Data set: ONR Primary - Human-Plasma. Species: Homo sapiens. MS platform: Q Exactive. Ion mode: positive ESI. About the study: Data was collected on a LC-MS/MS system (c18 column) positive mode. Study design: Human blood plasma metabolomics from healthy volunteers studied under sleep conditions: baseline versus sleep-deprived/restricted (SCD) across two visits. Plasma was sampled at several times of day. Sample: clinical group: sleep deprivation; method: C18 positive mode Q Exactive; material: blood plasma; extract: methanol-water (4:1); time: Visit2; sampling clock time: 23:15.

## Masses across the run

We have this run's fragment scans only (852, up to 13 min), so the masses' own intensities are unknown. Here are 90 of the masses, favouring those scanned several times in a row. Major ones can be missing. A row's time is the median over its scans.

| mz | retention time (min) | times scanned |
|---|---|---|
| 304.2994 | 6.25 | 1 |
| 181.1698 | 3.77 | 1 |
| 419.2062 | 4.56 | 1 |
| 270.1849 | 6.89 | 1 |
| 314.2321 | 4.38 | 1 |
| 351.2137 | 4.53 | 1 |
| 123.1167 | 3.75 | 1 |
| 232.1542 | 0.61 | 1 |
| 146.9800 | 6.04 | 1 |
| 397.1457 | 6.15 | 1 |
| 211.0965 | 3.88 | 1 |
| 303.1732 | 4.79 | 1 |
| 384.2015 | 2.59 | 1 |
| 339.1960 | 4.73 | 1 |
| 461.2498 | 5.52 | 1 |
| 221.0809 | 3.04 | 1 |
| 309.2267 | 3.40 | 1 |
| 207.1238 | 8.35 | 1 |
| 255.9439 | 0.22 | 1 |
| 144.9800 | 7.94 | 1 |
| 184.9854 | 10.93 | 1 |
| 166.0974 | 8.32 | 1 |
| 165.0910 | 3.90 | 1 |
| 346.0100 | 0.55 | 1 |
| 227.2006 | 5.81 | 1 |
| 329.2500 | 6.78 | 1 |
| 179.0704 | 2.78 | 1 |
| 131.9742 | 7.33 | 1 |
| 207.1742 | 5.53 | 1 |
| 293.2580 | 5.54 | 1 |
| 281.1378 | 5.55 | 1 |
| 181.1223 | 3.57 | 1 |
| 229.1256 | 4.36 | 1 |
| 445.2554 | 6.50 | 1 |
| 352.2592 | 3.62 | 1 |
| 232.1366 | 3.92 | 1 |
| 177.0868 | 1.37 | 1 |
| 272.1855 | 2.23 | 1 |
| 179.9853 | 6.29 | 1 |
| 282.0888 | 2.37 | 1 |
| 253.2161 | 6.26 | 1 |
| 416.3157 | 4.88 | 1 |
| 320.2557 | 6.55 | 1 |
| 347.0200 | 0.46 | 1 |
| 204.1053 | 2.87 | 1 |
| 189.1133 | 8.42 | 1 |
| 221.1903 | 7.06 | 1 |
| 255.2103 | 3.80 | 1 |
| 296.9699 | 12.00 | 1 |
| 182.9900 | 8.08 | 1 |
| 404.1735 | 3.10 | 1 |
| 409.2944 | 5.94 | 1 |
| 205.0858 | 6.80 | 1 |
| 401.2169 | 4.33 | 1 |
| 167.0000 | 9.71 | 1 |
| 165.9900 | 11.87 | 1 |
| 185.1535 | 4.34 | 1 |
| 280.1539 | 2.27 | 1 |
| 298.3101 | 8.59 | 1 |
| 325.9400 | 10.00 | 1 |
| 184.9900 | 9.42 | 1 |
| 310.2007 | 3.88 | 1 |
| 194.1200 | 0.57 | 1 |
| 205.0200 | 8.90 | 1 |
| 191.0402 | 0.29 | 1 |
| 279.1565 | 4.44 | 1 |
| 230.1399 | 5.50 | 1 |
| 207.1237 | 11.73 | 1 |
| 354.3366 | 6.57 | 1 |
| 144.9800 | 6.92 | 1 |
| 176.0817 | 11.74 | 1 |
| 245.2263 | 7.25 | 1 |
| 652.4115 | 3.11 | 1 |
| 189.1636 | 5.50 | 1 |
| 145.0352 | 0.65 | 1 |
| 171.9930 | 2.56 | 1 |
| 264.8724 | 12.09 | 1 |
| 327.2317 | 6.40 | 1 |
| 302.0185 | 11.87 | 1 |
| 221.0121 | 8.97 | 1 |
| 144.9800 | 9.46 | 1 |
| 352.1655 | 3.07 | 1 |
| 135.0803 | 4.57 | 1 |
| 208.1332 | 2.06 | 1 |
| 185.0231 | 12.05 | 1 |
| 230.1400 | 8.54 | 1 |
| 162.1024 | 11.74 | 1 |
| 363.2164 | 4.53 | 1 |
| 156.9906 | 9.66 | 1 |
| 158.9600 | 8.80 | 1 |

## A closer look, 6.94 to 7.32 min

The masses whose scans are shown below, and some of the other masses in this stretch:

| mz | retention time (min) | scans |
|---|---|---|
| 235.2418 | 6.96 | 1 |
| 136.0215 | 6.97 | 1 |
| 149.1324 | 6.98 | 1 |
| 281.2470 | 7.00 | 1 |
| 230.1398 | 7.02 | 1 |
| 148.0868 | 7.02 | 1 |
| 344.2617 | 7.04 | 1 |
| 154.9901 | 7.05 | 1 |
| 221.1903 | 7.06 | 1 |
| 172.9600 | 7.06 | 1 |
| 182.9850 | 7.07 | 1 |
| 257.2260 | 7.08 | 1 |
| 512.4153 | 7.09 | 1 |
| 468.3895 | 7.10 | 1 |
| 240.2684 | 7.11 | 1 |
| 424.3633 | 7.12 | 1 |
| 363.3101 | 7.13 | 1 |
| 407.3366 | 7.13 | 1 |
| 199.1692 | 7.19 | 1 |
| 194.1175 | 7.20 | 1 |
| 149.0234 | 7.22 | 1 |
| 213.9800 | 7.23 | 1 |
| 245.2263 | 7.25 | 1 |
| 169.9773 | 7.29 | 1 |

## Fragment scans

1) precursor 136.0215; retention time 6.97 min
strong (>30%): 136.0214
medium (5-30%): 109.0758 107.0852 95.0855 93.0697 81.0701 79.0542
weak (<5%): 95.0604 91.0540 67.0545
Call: Best ion formula, uncertain: C7H6NS+.

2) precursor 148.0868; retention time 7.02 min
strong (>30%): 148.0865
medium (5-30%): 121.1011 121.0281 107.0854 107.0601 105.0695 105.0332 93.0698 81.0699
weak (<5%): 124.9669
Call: Ion formula C8H10N3+; adduct and structure open. Possibly formed in the source.

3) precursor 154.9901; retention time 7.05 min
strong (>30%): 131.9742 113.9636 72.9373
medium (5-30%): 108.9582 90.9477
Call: Reads as inorganic or metal-containing ion. (p = 0.80)

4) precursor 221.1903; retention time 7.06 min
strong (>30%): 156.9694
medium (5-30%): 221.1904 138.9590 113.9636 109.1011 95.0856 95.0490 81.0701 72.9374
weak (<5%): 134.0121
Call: Ion C15H25O+, likely [M+H]+ of C15H24O; structure open. Some main peaks are unassigned, so the spectrum may be mixed.

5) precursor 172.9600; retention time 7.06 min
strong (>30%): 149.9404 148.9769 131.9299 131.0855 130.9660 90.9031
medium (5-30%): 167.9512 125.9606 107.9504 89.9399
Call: Reads as inorganic or metal-containing ion. (p = 0.80)

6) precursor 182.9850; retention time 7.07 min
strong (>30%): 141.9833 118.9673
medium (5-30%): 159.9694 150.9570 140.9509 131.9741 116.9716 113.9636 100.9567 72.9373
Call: Reads as inorganic or metal-containing ion. (p = 0.80)

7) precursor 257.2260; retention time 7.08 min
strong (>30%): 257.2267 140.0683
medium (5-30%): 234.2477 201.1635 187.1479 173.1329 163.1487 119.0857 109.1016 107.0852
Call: Best ion formula, uncertain: C19H29+. (p = 0.73).
Peaks:
  107.0852 = C8H11+
  109.1016 = C8H13+
  119.0857 = C9H11+
  163.1487 = C12H19+ loss of C7H10
  173.1329 = C13H17+ loss of C6H12
  187.1479 = C14H19+ loss of C5H10
  201.1635 = C15H21+ loss of C4H8
  257.2267 = precursor

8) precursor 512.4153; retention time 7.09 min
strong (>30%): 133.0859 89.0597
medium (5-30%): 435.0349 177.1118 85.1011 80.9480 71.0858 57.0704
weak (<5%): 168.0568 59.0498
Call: [M+NH4]+ of C26H54O8; probably Dodecylheptaglycol, CCCCCCCCCCCCOCCOCCOCCOCCOCCOCCOCCO or a near isomer. (p = 0.72). Class: Organooxygen compounds.
Peaks:
  57.0704 = C4H9+
  59.0498 = C3H7O+
  71.0858 = C5H11+
  85.1011 = C6H13+
  89.0597 = C4H9O2+
  133.0859 = C6H13O3+
  177.1118 = C8H17O4+

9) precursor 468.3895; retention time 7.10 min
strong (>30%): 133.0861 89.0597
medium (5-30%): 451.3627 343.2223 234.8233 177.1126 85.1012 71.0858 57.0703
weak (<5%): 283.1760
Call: [M+NH4]+ of C24H50O7; a weak lead is Hexaethylene glycol monododecyl ether, CCCCCCCCCCCCOCCOCCOCCOCCOCCOCCO or something close to it. (p = 0.54). Class: Organooxygen compounds.
Peaks:
  57.0703 = C4H9+
  71.0858 = C5H11+
  85.1012 = C6H13+
  451.3627 = C24H51O7+ loss of NH3

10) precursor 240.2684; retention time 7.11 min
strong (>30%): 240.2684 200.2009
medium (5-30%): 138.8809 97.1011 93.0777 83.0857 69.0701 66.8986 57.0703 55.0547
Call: Ion formula C16H34N+; adduct and structure open. (p = 1.00).
Peaks:
  55.0547 = C4H7+
  57.0703 = C4H9+
  69.0701 = C5H9+
  83.0857 = C6H11+
  97.1011 = C7H13+
  240.2684 = precursor

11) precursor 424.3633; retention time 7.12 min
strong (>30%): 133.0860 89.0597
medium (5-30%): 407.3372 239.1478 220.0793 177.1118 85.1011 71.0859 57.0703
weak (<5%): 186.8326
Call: [M+NH4]+ of C22H46O6; a weak lead is Laureth-5, CCCCCCCCCCCCOCCOCCOCCOCCOCCO or something close to it. (p = 0.68). Class: Organooxygen compounds.
Peaks:
  57.0703 = C4H9+
  71.0859 = C5H11+
  85.1011 = C6H13+
  239.1478 = C10H23O6+
  407.3372 = C22H47O6+ loss of NH3

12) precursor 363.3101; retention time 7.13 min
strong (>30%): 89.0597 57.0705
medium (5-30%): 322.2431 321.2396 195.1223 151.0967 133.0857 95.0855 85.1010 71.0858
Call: [M+H]+ of C20H42O5; probably 3,6,9,12-Tetraoxatetracosan-1-ol, CCCCCCCCCCCCOCCOCCOCCOCCO or a near isomer. (p = 0.88). Class: Organooxygen compounds.
Peaks:
  57.0705 = C4H9+
  71.0858 = C5H11+
  85.1010 = C6H13+
  95.0855 = C7H11+
  151.0967 = C6H15O4+
  195.1223 = C8H19O5+

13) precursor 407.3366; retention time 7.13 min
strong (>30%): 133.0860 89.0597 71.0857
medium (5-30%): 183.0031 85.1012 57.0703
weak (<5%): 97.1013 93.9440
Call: Appears at about the same time as scan 11, and the two masses fit one molecule, C22H46O6, as [M+NH4]+ there and [M+H]+ here. Tentative: Laureth-5 (C22H46O6, [M+H]+), CCCCCCCCCCCCOCCOCCOCCOCCOCCO, or a close isomer. Chain isomers are possible. Belongs to Organooxygen compounds.
Peaks:
  57.0703 = C4H9+
  71.0857 = C5H11+
  85.1012 = C6H13+
  97.1013 = C7H13+

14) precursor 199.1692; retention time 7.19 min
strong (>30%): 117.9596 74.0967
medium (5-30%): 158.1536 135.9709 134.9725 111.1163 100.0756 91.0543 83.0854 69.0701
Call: Ion C12H23O2+, likely [M+H]+ of C12H22O2; structure open. Some main peaks are unassigned, so the spectrum may be mixed.

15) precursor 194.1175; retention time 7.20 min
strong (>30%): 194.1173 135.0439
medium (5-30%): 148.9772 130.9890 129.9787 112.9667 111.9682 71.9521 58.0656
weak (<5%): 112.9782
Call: Tentatively (4-carboxyphenyl)methyl-trimethylazanium, C[N+](C)(C)Cc1ccc(C(=O)O)cc1 (C11H16NO2, [M]+). (p = 0.53).
Chance of each structure for C11H16NO2 [M]+:
  53% (4-carboxyphenyl)methyl-trimethylazanium, C[N+](C)(C)Cc1ccc(C(=O)O)cc1
  47% other
Peaks:
  58.0656 = C3H8N+
  135.0439 = C8H7O2+ loss of C3H9N
  194.1173 = precursor

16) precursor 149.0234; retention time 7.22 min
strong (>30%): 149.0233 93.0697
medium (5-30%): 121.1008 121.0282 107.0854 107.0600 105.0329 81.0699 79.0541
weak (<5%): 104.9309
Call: Ion formula C8H5O3+; adduct and structure open.

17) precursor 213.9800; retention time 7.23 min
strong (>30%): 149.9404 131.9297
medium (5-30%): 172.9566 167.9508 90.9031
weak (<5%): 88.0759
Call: Reads as inorganic or metal-containing ion. (p = 0.80)

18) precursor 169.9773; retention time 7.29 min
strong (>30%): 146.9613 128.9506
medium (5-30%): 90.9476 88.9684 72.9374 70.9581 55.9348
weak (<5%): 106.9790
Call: Reads as inorganic or metal-containing ion. (p = 0.80)

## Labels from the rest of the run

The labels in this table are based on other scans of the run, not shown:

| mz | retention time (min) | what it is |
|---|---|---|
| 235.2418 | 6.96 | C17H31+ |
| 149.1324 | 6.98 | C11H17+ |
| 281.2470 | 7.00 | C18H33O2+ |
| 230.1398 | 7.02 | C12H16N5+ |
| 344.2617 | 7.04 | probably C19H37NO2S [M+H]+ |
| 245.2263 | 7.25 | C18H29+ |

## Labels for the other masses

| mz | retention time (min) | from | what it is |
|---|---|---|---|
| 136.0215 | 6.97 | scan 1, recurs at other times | tentatively C7H6NS+ (perhaps background, or a peak's tail) |
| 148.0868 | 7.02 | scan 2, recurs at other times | probably C8H10N3+ (perhaps background, or a peak's tail) |
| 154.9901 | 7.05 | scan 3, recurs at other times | probably an inorganic or metal-containing ion (perhaps background, or a peak's tail) |
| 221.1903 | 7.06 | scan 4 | probably C15H24O [M+H]+ (the spectrum may be mixed) |
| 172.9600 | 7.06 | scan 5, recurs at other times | probably an inorganic or metal-containing ion (perhaps background, or a peak's tail) |
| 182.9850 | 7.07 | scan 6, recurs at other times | probably an inorganic or metal-containing ion (perhaps background, or a peak's tail) |
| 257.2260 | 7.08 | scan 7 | tentatively C19H29+ |
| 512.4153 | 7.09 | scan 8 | likely Dodecylheptaglycol or an isomer, C26H54O8 [M+NH4]+, usually a lab contaminant |
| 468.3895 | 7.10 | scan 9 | tentatively Hexaethylene glycol monododecyl ether or an isomer, C24H50O7 [M+NH4]+, usually a lab contaminant |
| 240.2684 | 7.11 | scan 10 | C16H34N+ |
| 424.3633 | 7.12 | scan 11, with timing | probably [M+NH4]+ of the molecule that gives 407.3366 (tentatively Laureth-5 or an isomer), usually a lab contaminant |
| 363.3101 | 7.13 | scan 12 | likely 3,6,9,12-Tetraoxatetracosan-1-ol or an isomer, C20H42O5 [M+H]+, usually a lab contaminant |
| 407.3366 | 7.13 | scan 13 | tentatively Laureth-5 or an isomer, C22H46O6 [M+H]+, usually a lab contaminant |
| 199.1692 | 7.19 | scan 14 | probably C12H22O2 [M+H]+ (the spectrum may be mixed) |
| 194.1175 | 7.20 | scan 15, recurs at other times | tentatively (4-carboxyphenyl)methyl-trimethylazanium, C11H16NO2 [M]+, usually a lab contaminant (perhaps background, or a peak's tail) |
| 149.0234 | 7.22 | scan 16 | probably C8H5O3+ |
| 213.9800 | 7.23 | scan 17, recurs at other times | probably an inorganic or metal-containing ion (perhaps background, or a peak's tail) |
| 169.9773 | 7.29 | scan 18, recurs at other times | probably an inorganic or metal-containing ion (perhaps background, or a peak's tail) |

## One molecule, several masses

- At 7.13 min, 2 masses probably come from one molecule, tentatively Laureth-5 or an isomer (C22H46O6), usually a lab contaminant: 407.3366 [M+H]+ and 424.3633 [M+NH4]+.